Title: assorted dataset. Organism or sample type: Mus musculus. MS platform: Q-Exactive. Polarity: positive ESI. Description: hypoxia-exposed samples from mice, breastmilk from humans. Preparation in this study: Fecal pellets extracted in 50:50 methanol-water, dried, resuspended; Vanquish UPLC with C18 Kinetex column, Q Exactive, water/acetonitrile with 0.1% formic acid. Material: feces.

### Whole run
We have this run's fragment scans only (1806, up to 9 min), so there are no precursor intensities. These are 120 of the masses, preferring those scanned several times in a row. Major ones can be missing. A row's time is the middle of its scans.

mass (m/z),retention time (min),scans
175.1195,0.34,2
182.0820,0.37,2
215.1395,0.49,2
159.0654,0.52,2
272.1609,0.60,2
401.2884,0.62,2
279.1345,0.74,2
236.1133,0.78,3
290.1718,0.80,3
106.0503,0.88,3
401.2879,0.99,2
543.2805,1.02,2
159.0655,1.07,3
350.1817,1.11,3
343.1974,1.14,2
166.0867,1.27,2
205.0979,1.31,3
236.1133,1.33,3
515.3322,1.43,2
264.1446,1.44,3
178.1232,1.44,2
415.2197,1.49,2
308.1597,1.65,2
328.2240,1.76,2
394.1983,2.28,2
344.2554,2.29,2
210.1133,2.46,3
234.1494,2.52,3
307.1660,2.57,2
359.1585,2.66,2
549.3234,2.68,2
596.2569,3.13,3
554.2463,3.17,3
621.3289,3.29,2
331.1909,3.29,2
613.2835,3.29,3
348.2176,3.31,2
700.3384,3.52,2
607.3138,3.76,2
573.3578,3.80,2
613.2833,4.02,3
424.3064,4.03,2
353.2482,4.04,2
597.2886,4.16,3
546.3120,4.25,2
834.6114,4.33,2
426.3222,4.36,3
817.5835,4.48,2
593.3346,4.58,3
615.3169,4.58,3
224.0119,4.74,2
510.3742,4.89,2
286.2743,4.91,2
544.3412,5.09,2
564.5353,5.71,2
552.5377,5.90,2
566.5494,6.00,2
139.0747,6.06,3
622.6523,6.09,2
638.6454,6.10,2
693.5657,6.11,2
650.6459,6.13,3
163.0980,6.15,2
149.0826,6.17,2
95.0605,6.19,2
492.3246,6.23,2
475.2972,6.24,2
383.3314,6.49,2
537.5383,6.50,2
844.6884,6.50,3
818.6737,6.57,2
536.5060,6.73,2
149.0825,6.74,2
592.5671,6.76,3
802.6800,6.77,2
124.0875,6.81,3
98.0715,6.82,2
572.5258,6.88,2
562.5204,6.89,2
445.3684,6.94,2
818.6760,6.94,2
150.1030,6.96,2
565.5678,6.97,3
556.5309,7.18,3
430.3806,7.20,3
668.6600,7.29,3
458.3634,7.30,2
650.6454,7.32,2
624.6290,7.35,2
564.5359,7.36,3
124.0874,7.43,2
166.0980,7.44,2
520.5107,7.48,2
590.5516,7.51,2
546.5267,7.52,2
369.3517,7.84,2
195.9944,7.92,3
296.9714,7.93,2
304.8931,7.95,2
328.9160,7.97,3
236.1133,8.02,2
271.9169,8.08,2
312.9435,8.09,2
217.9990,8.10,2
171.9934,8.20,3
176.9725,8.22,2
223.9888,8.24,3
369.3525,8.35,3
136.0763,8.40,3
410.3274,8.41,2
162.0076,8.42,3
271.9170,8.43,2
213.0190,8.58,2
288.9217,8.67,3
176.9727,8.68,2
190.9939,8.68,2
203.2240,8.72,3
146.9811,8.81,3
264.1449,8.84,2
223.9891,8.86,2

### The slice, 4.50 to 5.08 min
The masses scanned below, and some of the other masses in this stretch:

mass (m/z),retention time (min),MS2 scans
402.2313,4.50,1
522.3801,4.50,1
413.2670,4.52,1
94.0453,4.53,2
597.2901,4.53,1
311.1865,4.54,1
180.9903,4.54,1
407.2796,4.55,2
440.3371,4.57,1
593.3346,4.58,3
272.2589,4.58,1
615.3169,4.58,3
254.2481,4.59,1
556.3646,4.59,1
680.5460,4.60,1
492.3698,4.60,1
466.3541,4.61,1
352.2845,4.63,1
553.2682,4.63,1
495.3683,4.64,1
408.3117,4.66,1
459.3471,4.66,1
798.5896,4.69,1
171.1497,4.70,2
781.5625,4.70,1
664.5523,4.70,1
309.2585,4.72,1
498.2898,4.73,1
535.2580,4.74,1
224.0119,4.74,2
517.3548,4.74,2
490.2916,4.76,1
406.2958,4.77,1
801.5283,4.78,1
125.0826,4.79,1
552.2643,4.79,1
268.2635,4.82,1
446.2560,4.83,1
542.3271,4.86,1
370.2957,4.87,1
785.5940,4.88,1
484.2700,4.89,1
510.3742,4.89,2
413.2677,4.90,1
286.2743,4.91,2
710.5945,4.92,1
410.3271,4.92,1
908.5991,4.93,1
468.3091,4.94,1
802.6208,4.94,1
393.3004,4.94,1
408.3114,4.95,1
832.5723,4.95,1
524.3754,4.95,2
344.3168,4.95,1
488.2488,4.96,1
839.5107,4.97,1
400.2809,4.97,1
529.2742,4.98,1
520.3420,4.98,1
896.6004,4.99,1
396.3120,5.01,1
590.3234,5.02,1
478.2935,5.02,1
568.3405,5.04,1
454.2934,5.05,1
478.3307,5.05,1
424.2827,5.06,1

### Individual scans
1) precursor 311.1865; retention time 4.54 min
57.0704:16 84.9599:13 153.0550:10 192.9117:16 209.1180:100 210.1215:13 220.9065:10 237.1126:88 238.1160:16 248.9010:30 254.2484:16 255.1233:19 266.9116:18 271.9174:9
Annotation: Ion formula probably C17H27O5+. Confidence 0.58.
Peak formulas, by exact mass: 255.1233: C13H19O5+ (loss of C4H8) | 237.1126: C13H17O4+ (loss of C4H10O) | 209.1180: C12H17O3+ | 153.0550: C8H9O3+ | 57.0704: C4H9+

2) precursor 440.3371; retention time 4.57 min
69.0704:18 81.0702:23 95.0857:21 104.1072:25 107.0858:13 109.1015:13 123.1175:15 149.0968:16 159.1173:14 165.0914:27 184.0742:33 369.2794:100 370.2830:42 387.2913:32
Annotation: Low-mass fragments fit 159.1173 C12H15+, 149.0968 C10H13O+, 123.1175 C9H15+, 109.1015 C8H13+, 107.0858 C8H11+, 104.1072 C5H14NO+, 95.0857 C7H11+, 81.0702 C6H9+, 69.0704 C5H9+. Often a marker: 104.1072 (choline); isomers are possible.

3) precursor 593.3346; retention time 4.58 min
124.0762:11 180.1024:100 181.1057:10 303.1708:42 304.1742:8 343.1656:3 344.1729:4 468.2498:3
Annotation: Tentatively Urobilinogen, CCC1=C(C)C(Cc2[nH]c(Cc3[nH]c(CC4NC(=O)C(C)=C4CC)c(C)c3CCC(=O)O)c(CCC(=O)O)c2C)NC1=O (C33H44N4O6, [M+H]+). Confidence 0.65. Likely class: Tetrapyrroles and derivatives.
Peak formulas, by exact mass: 303.1708: C17H23N2O3+ | 180.1024: C10H14NO2+ | 124.0762: C7H10NO+
Chance of each structure for C33H44N4O6 [M+H]+: Urobilinogen, CCC1=C(C)C(Cc2[nH]c(Cc3[nH]c(CC4NC(=O)C(C)=C4CC)c(C)c3CCC(=O)O)c(CCC(=O)O)c2C)NC1=O (0.65) | CCC1=C(C)C(Cc2[nH]c(Cc3[nH]c(CC4NC(=O)C(CC)=C4C)c(C)c3CCC(=O)O)c(CCC(=O)O)c2C)NC1=O (0.06) | something else (0.29)

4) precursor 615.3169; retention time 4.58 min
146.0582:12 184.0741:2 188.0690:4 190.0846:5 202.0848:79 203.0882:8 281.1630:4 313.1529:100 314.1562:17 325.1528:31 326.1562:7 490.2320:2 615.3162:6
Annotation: Appears at about the same time as scan 3, and the two masses fit one molecule, C33H44N4O6, as [M+H]+ there and [M+Na]+ here. [M+Na]+ of C33H44N4O6, probably Urobilinogen, CCC1=C(C)C(Cc2[nH]c(Cc3[nH]c(CC4NC(=O)C(C)=C4CC)c(C)c3CCC(=O)O)c(CCC(=O)O)c2C)NC1=O. Confidence 0.73.
Peak formulas, by exact mass: 615.3162: precursor | 281.1630: C16H22N2NaO+ | 202.0848: C10H13NNaO2+ | 190.0846: C9H13NNaO2+ | 188.0690: C9H11NNaO2+ | 146.0582: C7H9NNaO+
Chance of each structure for C33H44N4O6 [M+Na]+: Urobilinogen, CCC1=C(C)C(Cc2[nH]c(Cc3[nH]c(CC4NC(=O)C(C)=C4CC)c(C)c3CCC(=O)O)c(CCC(=O)O)c2C)NC1=O (0.73) | CCC1=C(C)C(Cc2[nH]c(Cc3[nH]c(CC4NC(=O)C(CC)=C4C)c(C)c3CCC(=O)O)c(CCC(=O)O)c2C)NC1=O (0.08) | something else (0.19)

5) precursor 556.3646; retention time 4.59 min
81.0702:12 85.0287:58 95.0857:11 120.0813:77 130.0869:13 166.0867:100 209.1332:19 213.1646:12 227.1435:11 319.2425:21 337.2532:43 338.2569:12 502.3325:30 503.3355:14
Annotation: Tentative: Phe-CA (C33H49NO6, [M+H]+), CC(CCC(=O)NC(Cc1ccccc1)C(=O)O)C1CCC2C3C(O)CC4CC(O)CCC4(C)C3CC(O)C12C, or a close isomer. The spectrum does not separate it from Phe-gMCA (CC(CCC(=O)NC(Cc1ccccc1)C(=O)O)C1CCC2C3C(O)C(O)C4CC(O)CCC4(C)C3CCC12C).
Peak formulas, by exact mass: 502.3325: C33H44NO3+ (loss of 3 H2O) | 337.2532: C24H33O+ | 319.2425: C24H31+ | 227.1435: C16H19O+ | 213.1646: C16H21+ | 209.1332: C16H17+ | 166.0867: C9H12NO2+ | 120.0813: C8H10N+ | 95.0857: C7H11+

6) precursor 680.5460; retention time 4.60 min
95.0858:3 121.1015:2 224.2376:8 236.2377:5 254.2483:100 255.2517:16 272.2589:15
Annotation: A weak lead: HexCer 34:2;O2, C40H75NO8, [M+H-H2O]+. Confidence 0.67.
Peak formulas, by exact mass: 272.2589: C16H34NO2+ | 254.2483: C16H32NO+ | 236.2377: C16H30N+ | 224.2376: C15H30N+

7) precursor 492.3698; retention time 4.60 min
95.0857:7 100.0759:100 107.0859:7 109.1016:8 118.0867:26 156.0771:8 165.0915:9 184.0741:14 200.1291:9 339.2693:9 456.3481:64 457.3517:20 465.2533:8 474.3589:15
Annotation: [M+H]+ of C29H49NO5; probably Val-DCA, CC(C)C(NC(=O)CCC(C)C1CCC2C3CCC4CC(O)CCC4(C)C3CC(O)C12C)C(=O)O or a near isomer. Confidence 0.71. Likely class: Steroids and steroid derivatives.
Peak formulas, by exact mass: 474.3589: C29H48NO4+ (loss of H2O) | 456.3481: C29H46NO3+ (loss of 2 H2O) | 200.1291: C10H18NO3+ | 165.0915: C10H13O2+ | 118.0867: C5H12NO2+ | 109.1016: C8H13+ | 107.0859: C8H11+ | 100.0759: C5H10NO+ | 95.0857: C7H11+

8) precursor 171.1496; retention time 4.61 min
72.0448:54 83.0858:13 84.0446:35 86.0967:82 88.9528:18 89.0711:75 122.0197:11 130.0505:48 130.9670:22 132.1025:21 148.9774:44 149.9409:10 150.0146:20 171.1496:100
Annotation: Ion C9H19N2O+, likely [M+H]+ of C9H18N2O; structure open. A better scan would help confirm this. Confidence 0.89.
Peak formulas, by exact mass: 171.1496: precursor | 89.0711: C3H9N2O+ (loss of C6H10) | 86.0967: C5H12N+ (loss of C4H7NO) | 84.0446: C4H6NO+ (loss of C5H13N) | 83.0858: C6H11+ (loss of C3H8N2O) | 72.0448: C3H6NO+ (loss of C6H13N)

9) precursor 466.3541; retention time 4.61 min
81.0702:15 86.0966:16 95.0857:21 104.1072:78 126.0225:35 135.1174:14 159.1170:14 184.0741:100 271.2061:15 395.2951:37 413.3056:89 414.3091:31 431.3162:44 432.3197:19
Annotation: Precursor loses H2O + NH3 to 431.3162. Low-mass fragments fit 159.1170 C12H15+, 135.1174 C10H15+, 104.1072 C5H14NO+, 95.0857 C7H11+, 86.0966 C5H12N+, 81.0702 C6H9+. Often a marker: 104.1072 (choline); isomers are possible.

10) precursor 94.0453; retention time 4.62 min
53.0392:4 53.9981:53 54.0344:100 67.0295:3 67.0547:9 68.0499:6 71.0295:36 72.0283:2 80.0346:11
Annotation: No confident match or formula.

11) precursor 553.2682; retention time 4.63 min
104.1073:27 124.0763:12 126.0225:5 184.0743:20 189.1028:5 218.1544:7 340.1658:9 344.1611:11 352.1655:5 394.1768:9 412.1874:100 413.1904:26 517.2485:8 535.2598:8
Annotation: Low-mass fragments fit 124.0763 C7H10NO+, 104.1073 C5H14NO+. Often a marker: 104.1073 (choline); isomers are possible.

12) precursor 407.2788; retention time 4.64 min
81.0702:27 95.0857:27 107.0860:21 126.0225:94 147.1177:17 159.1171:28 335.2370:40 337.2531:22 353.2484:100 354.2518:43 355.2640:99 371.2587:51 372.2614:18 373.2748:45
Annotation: Ion C24H39O5+, likely [M+H]+ of C24H38O5; structure open. Confidence 0.85.
Peak formulas, by exact mass: 371.2587: C24H35O3+ (loss of 2 H2O) | 353.2484: C24H33O2+ (loss of 3 H2O) | 335.2370: C24H31O+ | 159.1171: C12H15+ | 147.1177: C11H15+ | 107.0860: C8H11+ | 95.0857: C7H11+ | 81.0702: C6H9+
Chance of each structure for C24H38O5 [M+H]+: 3-Dehydrocholic acid, CC(CCC(=O)O)C1CCC2C3C(O)CC4CC(=O)CCC4(C)C3CC(O)C12C (0.18) | 6alpha,7alpha-Dihydroxy-3-oxo-5beta-cholan-24-oic Acid, CC(CCC(=O)O)C1CCC2C3C(O)C(O)C4CC(=O)CCC4(C)C3CCC12C (0.08) | CC(CCC(=O)O)C1CCC2C3C(O)CC4CC(O)CCC4(C)C3C(=O)CC12C (0.04) | CC(CCC(=O)O)C1CC(=O)C2C3CCC4CC(O)CCC4(C)C3CC(O)C12C (0.03) | something else (0.67)

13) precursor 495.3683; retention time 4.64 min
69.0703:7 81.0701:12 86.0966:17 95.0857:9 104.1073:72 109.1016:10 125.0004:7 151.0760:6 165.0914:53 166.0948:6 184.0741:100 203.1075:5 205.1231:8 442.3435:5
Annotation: Low-mass fragments fit 109.1016 C8H13+, 104.1073 C5H14NO+, 95.0857 C7H11+, 86.0966 C5H12N+, 81.0701 C6H9+, 69.0703 C5H9+. Often a marker: 104.1073 (choline); isomers are possible.

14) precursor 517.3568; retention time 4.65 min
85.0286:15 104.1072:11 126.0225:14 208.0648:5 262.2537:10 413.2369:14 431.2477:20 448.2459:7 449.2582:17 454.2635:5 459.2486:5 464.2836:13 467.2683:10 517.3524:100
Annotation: Low-mass fragments fit 104.1072 C5H14NO+, 85.0286 C4H5O2+. Often a marker: 104.1072 (choline); isomers are possible.

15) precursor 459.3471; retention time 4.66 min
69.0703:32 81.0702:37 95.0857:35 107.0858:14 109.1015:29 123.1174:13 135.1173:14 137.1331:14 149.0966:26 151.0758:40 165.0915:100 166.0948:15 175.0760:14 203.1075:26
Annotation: The ion is C29H47O4+. Confidence 0.95. Likely class: Prenol lipids. A better scan would help confirm this.
Peak formulas, by exact mass: 203.1075: C13H15O2+ | 175.0760: C11H11O2+ | 165.0915: C10H13O2+ | 151.0758: C9H11O2+ | 149.0966: C10H13O+ | 137.1331: C10H17+ | 135.1173: C10H15+ | 123.1174: C9H15+ | 109.1015: C8H13+ | 107.0858: C8H11+ | 95.0857: C7H11+ | 81.0702: C6H9+ | 69.0703: C5H9+
Chance of each structure for C29H46O4 [M+H]+: CC(=CCCC(C)(O)CCC1=C(C)C(=O)C(C)=C(C)C1=O)CCC=C(C)CCCC(C)(C)O (0.10) | Cc1c(C)c2c(c(C)c1O)C=CC(C)(CCCC(C)CCCC(C)CCCC(C)C(=O)O)O2 (in silico) (0.07) | something else (0.83)

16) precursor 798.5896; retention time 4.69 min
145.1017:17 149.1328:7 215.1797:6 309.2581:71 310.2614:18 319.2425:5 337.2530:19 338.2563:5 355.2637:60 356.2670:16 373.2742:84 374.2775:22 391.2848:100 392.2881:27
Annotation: [2M+NH4]+ of C24H38O4; probably 12-Ketolithocholic acid, CC(CCC(=O)O)C1CCC2C3CCC4CC(O)CCC4(C)C3CC(=O)C12C or a near isomer. This ion alone may not settle the call. Confidence 0.77.
Peak formulas, by exact mass: 391.2848: C24H39O4+ | 373.2742: C24H37O3+ | 355.2637: C24H35O2+ | 337.2530: C24H33O+ | 319.2425: C24H31+ | 309.2581: C23H33+ | 215.1797: C16H23+ | 149.1328: C11H17+ | 145.1017: C11H13+

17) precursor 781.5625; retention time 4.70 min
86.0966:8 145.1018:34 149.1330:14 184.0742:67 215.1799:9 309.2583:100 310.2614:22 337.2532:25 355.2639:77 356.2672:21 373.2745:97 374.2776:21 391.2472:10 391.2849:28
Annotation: Comes out with scan 16, and the two masses fit one molecule, C24H38O4, as [2M+NH4]+ there and [2M+H]+ here. Formula C24H38O4, ion [2M+H]+. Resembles 12-Ketolithocholic acid (CC(CCC(=O)O)C1CCC2C3CCC4CC(O)CCC4(C)C3CC(=O)C12C) but not peak for peak; possibly an isomer.
Peak formulas, by exact mass: 391.2849: C24H39O4+ | 373.2745: C24H37O3+ | 355.2639: C24H35O2+ | 337.2532: C24H33O+ | 309.2583: C23H33+ | 215.1799: C16H23+ | 149.1330: C11H17+

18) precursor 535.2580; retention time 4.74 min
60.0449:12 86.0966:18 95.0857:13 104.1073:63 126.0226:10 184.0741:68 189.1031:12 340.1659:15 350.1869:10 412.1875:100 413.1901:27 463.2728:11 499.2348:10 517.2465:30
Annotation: Candidate ion formulas, none certain: C28H40ClN2O6+ 0.12. Precursor loses H2O to 517.2465. Low-mass fragments fit 104.1073 C5H14NO+, 95.0857 C7H11+, 86.0966 C5H12N+, 60.0449 C2H6NO+. Often a marker: 104.1073 (choline); isomers are possible.

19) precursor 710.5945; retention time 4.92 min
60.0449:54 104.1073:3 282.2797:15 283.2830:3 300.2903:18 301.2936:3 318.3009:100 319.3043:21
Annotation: Candidate ion formulas, none certain: C42H80NO7+ 0.76. If right, neutral C42H79NO7, [M+H]+. Under C42H80NO7+: fragments: 318.3009 C18H40NO3+, 300.2903 C18H38NO2+, 282.2797 C18H36NO+, 60.0449 C2H6NO+.

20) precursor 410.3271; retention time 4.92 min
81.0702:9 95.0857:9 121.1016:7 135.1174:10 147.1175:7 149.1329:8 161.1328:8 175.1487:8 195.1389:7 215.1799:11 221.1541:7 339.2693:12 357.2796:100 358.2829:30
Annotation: [M+NH4]+, C24H40O4, C12CCC3CC(O)CCC3(C)C1CC(O)C1(C)C(C(C)CCC(=O)O)CCC21, Deoxycholic acid [level 2] The isomer ChenoDeoxyCholic acid (CC(CCC(=O)O)C1CCC2C3C(O)CC4CC(O)CCC4(C)C3CCC12C) fits about as well.
Peak formulas, by exact mass: 357.2796: C24H37O2+ (loss of 2 H2O + NH3) | 339.2693: C24H35O+ | 221.1541: C14H21O2+ | 215.1799: C16H23+ | 195.1389: C12H19O2+ | 175.1487: C13H19+ | 161.1328: C12H17+ | 149.1329: C11H17+ | 147.1175: C11H15+ | 135.1174: C10H15+ | 121.1016: C9H13+ | 95.0857: C7H11+ | 81.0702: C6H9+

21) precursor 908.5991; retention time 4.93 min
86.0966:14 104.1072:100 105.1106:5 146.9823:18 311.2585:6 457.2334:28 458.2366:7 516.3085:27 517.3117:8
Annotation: Low-mass fragments fit 104.1072 C5H14NO+, 86.0966 C5H12N+. Often a marker: 104.1072 (choline); isomers are possible.

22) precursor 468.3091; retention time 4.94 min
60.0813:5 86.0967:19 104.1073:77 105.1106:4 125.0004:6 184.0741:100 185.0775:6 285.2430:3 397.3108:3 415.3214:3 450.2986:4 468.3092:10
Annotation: LPC 14:0, C22H46NO7P, [M+H]+; lysophosphatidylcholine by its class-specific fragments. The spectrum gives chain length, not branching or attachment site.
Peak formulas, by exact mass: 468.3092: precursor | 450.2986: C22H45NO6P+ (loss of H2O) | 184.0741: C5H15NO4P+ | 125.0004: C2H6O4P+ | 104.1073: C5H14NO+ | 86.0967: C5H12N+ | 60.0813: C3H10N+

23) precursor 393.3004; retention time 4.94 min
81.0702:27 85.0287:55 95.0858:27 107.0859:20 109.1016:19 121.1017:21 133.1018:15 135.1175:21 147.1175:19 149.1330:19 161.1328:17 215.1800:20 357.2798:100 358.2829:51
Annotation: Appears at about the same time as scan 20, and the two masses fit one molecule, C24H40O4, as [M+NH4]+ there and [M+H]+ here. So this ion is probably C24H41O4+.
Peak formulas, by exact mass: 357.2798: C24H37O2+ (loss of 2 H2O) | 215.1800: C16H23+ | 161.1328: C12H17+ | 149.1330: C11H17+ | 147.1175: C11H15+ | 135.1175: C10H15+ | 133.1018: C10H13+ | 121.1017: C9H13+ | 109.1016: C8H13+ | 107.0859: C8H11+ | 95.0858: C7H11+ | 85.0287: C4H5O2+ | 81.0702: C6H9+
Chance of each structure: Hyodeoxycholic acid, CC(CCC(=O)O)C1CCC2C3CC(O)C4CC(O)CCC4(C)C3CCC12C as [M+H]+ (0.07) | 1beta,3alpha-Dihydroxy-5beta-cholan-24-oic Acid, CC(CCC(=O)O)C1CCC2C3CCC4CC(O)CC(O)C4(C)C3CCC12C as [M+H]+ (0.06) | Deoxycholic acid, CC(CCC(=O)O)C1CCC2C3CCC4CC(O)CCC4(C)C3CC(O)C12C as [M+H]+ (0.06) | CC(CCC(=O)O)C1CCC(C)C2C(O)CC3CC(O)CCC3(C)C2CC(O)C1 as [M+H-H2O]+ (0.06) | CC(CCC(=O)O)C1CCC2C3CCC4CC(O)CCC4(C)C3C(O)CC12C as [M+H]+ (0.05) | something else (0.70)

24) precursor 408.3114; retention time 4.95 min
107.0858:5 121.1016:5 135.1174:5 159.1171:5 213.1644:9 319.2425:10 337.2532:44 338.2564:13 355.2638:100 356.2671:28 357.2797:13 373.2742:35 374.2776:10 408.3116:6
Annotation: Tentatively 7alpha-hydroxy-3-oxo-5beta-cholan-24-oate, CC(CCC(=O)O)C1CCC2C3C(O)CC4CC(=O)CCC4(C)C3CCC12C or a related isomer (C24H38O4, [M+NH4]+). Confidence 0.69.
Peak formulas, by exact mass: 408.3116: precursor | 373.2742: C24H37O3+ (loss of H2O + NH3) | 355.2638: C24H35O2+ (loss of 2 H2O + NH3) | 337.2532: C24H33O+ | 319.2425: C24H31+ | 213.1644: C16H21+ | 159.1171: C12H15+ | 135.1174: C10H15+ | 121.1016: C9H13+ | 107.0858: C8H11+
Chance of each structure for C24H38O4 [M+NH4]+: 7alpha-hydroxy-3-oxo-5beta-cholan-24-oate, CC(CCC(=O)O)C1CCC2C3C(O)CC4CC(=O)CCC4(C)C3CCC12C (0.36) | 12alpha-hydroxy-3-oxo-5beta-cholan-24-oate, CC(CCC(=O)O)C1CCC2C3CCC4CC(=O)CCC4(C)C3CC(O)C12C (0.24) | 3beta-Hydroxy-11-oxo-5beta-cholan-24-oic Acid, CC(CCC(=O)O)C1CCC2C3CCC4CC(O)CCC4(C)C3C(=O)CC12C (0.06) | CC(CCC(=O)O)C1CCC2C3CC(=O)C4CC(O)CCC4(C)C3CCC12C (0.05) | something else (0.29)

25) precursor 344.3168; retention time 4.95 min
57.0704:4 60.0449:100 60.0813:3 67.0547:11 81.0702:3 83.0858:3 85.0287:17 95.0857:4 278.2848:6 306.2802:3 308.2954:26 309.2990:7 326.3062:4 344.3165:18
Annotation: Ion C20H42NO3+, likely [M+H]+ of C20H41NO3; structure open. Confidence 0.96.
Peak formulas, by exact mass: 344.3165: precursor | 308.2954: C20H38NO+ (loss of 2 H2O) | 278.2848: C19H36N+ | 95.0857: C7H11+ | 85.0287: C4H5O2+ | 67.0547: C5H7+ | 60.0449: C2H6NO+

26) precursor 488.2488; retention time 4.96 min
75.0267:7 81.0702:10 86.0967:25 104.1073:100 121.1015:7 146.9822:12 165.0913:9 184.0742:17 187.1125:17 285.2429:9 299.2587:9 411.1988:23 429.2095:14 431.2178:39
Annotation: Low-mass fragments fit 121.1015 C9H13+, 104.1073 C5H14NO+, 86.0967 C5H12N+, 81.0702 C6H9+. Often a marker: 104.1073 (choline); isomers are possible.

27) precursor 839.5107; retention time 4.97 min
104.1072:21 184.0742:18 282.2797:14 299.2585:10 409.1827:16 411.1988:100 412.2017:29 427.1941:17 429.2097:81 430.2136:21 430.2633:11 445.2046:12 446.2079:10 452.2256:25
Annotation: Low-mass fragments fit 104.1072 C5H14NO+. Often a marker: 104.1072 (choline); isomers are possible.

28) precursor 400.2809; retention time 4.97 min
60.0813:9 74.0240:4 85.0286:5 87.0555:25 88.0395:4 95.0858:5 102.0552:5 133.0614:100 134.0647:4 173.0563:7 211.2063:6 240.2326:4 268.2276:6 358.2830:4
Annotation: Tentatively CCCCCCCCCCCCCC(=O)NCC(=O)NC(CC(N)=O)C(=O)O or a related isomer (C20H37N3O5, [M+H]+). Confidence 0.67.
Peak formulas, by exact mass: 268.2276: C16H30NO2+ | 240.2326: C15H30NO+ | 211.2063: C14H27O+ | 173.0563: C6H9N2O4+ | 133.0614: C4H9N2O3+ | 102.0552: C4H8NO2+ | 95.0858: C7H11+ | 88.0395: C3H6NO2+ | 87.0555: C3H7N2O+ | 85.0286: C4H5O2+ | 60.0813: C3H10N+

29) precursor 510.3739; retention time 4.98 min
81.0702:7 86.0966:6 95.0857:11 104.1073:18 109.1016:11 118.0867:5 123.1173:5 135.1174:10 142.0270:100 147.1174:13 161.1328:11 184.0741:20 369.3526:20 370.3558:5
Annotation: The ion is C29H53NO4P+. Confidence 1.00. Likely class: Steroids and steroid derivatives.
Peak formulas, by exact mass: 369.3526: C27H45+ | 184.0741: C5H15NO4P+ | 161.1328: C12H17+ | 147.1174: C11H15+ | 142.0270: C2H9NO4P+ | 135.1174: C10H15+ | 123.1173: C9H15+ | 109.1016: C8H13+ | 104.1073: C5H14NO+ | 95.0857: C7H11+ | 86.0966: C5H12N+ | 81.0702: C6H9+

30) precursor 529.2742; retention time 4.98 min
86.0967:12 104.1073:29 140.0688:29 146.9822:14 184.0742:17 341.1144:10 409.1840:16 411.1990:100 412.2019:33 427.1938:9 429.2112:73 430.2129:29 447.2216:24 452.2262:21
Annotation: Low-mass fragments fit 104.1073 C5H14NO+, 86.0967 C5H12N+. Often a marker: 104.1073 (choline); isomers are possible.

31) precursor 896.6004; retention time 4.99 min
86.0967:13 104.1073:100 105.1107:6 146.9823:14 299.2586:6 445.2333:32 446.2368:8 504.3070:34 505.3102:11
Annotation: Low-mass fragments fit 104.1073 C5H14NO+, 86.0967 C5H12N+. Often a marker: 104.1073 (choline); isomers are possible.

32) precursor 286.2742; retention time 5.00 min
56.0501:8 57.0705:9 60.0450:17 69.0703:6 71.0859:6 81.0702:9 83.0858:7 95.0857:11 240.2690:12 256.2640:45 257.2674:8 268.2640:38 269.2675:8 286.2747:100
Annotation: Ion C17H36NO2+, likely [M+H]+ of C17H35NO2; structure open. Confidence 0.75.
Peak formulas, by exact mass: 286.2747: precursor | 268.2640: C17H34NO+ (loss of H2O) | 256.2640: C16H34NO+ (loss of CH2O) | 240.2690: C16H34N+ (loss of CH2O2) | 95.0857: C7H11+ | 83.0858: C6H11+ | 81.0702: C6H9+ | 71.0859: C5H11+ | 69.0703: C5H9+ | 60.0450: C2H6NO+ | 57.0705: C4H9+ | 56.0501: C3H6N+

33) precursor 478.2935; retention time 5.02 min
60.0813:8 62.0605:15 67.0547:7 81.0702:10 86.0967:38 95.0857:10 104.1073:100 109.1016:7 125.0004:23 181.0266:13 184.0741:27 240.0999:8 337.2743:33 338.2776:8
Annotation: The ion is C23H45NO7P+. Confidence 1.00.
Peak formulas, by exact mass: 337.2743: C21H37O3+ | 240.0999: C8H19NO5P+ | 184.0741: C5H15NO4P+ | 181.0266: C5H10O5P+ | 125.0004: C2H6O4P+ | 109.1016: C8H13+ | 104.1073: C5H14NO+ | 95.0857: C7H11+ | 86.0967: C5H12N+ | 81.0702: C6H9+ | 67.0547: C5H7+ | 62.0605: C2H8NO+ | 60.0813: C3H10N+

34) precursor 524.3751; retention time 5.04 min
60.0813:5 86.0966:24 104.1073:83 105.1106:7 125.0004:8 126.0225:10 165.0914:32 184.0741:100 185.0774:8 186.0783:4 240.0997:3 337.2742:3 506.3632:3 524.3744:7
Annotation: The ion is C26H55NO7P+. Confidence 1.00. Likely class: Glycerophospholipids.
Peak formulas, by exact mass: 524.3744: precursor | 184.0741: C5H15NO4P+ | 165.0914: C10H13O2+ | 125.0004: C2H6O4P+ | 104.1073: C5H14NO+ | 86.0966: C5H12N+ | 60.0813: C3H10N+

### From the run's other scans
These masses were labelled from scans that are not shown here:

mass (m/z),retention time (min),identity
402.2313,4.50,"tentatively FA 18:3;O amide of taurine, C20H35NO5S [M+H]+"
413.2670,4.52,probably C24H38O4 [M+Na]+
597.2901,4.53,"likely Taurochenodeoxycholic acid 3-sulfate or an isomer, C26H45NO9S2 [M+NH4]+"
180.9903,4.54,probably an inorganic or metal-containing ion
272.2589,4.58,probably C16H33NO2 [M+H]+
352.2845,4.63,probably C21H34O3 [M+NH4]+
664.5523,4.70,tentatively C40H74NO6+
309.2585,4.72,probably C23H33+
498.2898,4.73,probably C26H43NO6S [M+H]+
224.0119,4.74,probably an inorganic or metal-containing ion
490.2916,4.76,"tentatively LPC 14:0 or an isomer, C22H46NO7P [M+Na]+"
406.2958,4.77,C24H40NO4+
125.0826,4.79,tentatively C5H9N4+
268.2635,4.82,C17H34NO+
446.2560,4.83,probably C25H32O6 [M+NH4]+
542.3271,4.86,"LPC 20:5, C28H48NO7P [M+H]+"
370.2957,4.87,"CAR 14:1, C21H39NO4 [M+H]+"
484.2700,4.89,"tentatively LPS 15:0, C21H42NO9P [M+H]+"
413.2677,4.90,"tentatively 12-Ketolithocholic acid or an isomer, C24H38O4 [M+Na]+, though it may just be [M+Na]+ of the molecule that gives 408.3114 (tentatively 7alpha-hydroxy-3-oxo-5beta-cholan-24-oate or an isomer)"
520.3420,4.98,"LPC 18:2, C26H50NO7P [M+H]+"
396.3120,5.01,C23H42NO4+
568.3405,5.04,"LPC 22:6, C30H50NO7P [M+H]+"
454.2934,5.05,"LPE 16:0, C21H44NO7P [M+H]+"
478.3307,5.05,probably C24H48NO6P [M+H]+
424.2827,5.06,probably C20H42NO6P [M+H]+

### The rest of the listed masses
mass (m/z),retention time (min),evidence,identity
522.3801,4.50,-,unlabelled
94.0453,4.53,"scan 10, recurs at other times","unlabelled (perhaps background, or a peak's tail)"
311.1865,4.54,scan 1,tentatively C17H27O5+
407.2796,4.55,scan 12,probably C24H38O5 [M+H]+
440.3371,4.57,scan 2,unlabelled
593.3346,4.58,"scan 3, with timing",probably [M+H]+ of the molecule that gives 615.3169 (likely Urobilinogen)
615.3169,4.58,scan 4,"likely Urobilinogen, C33H44N4O6 [M+Na]+"
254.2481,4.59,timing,probably [M+H-H2O]+ of the molecule that gives 272.2589 (C16H33NO2)
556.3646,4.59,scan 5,"tentatively Phe-CA or an isomer, C33H49NO6 [M+H]+"
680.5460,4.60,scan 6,"tentatively HexCer 34:2;O2, C40H75NO8 [M+H-H2O]+"
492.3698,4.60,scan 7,"likely Val-DCA or an isomer, C29H49NO5 [M+H]+"
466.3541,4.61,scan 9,unlabelled
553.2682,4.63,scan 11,unlabelled
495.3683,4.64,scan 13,unlabelled
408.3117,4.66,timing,probably [M+NH4]+ of the molecule that gives 798.5896 (likely 12-Ketolithocholic acid or an isomer)
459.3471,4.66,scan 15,probably C29H47O4+
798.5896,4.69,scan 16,"likely 12-Ketolithocholic acid or an isomer, C24H38O4 [2M+NH4]+"
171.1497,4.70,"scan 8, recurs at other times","probably C9H18N2O [M+H]+ (perhaps background, or a peak's tail)"
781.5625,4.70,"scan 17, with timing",probably [2M+H]+ of the molecule that gives 798.5896 (likely 12-Ketolithocholic acid or an isomer)
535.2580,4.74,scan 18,unlabelled
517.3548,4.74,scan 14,unlabelled
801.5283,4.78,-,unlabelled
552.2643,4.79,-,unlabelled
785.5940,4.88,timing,probably [2M+H]+ of the molecule that gives 410.3271 (putatively Deoxycholic acid or an isomer)
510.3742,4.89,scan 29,C29H53NO4P+
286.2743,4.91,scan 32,probably C17H35NO2 [M+H]+
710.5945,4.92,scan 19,unlabelled
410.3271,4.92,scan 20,"putatively Deoxycholic acid or an isomer, C24H40O4 [M+NH4]+"
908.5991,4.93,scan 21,unlabelled
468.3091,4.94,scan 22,"LPC 14:0, C22H46NO7P [M+H]+"
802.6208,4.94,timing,probably [2M+NH4]+ of the molecule that gives 410.3271 (putatively Deoxycholic acid or an isomer)
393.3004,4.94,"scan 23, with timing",probably [M+H]+ of the molecule that gives 410.3271 (putatively Deoxycholic acid or an isomer)
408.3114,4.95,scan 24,"tentatively 7alpha-hydroxy-3-oxo-5beta-cholan-24-oate or an isomer, C24H38O4 [M+NH4]+"
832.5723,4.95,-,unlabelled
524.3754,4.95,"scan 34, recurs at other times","C26H55NO7P+ (perhaps background, or a peak's tail)"
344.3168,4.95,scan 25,probably C20H41NO3 [M+H]+
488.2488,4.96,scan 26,unlabelled
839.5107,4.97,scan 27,unlabelled
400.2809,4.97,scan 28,"tentatively CCCCCCCCCCCCCC(=O)NCC(=O)NC(CC(N)=O)C(=O)O or an isomer, C20H37N3O5 [M+H]+"
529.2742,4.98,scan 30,unlabelled
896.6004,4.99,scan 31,unlabelled
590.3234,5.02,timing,probably [M+Na]+ of the molecule that gives 568.3405 (LPC 22:6)
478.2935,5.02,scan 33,C23H45NO7P+

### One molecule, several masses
- At 4.58 min, 2 masses probably come from one molecule, C16H33NO2: 272.2589 [M+H]+ and 254.2481 [M+H-H2O]+.
- At 4.58 min, 2 masses probably come from one molecule, likely Urobilinogen (C33H44N4O6): 615.3169 [M+Na]+ and 593.3346 [M+H]+.
- At 4.69 min, 3 masses probably come from one molecule, likely 12-Ketolithocholic acid or an isomer (C24H38O4): 798.5896 [2M+NH4]+, 408.3117 [M+NH4]+ and 781.5625 [2M+H]+.
- At 4.92 min, 4 masses probably come from one molecule, putatively Deoxycholic acid or an isomer (C24H40O4): 410.3271 [M+NH4]+, 393.3004 [M+H]+, 785.5940 [2M+H]+ and 802.6208 [2M+NH4]+.
- At 5.04 min, 2 masses probably come from one molecule, LPC 22:6 (C30H50NO7P): 568.3405 [M+H]+ and 590.3234 [M+Na]+.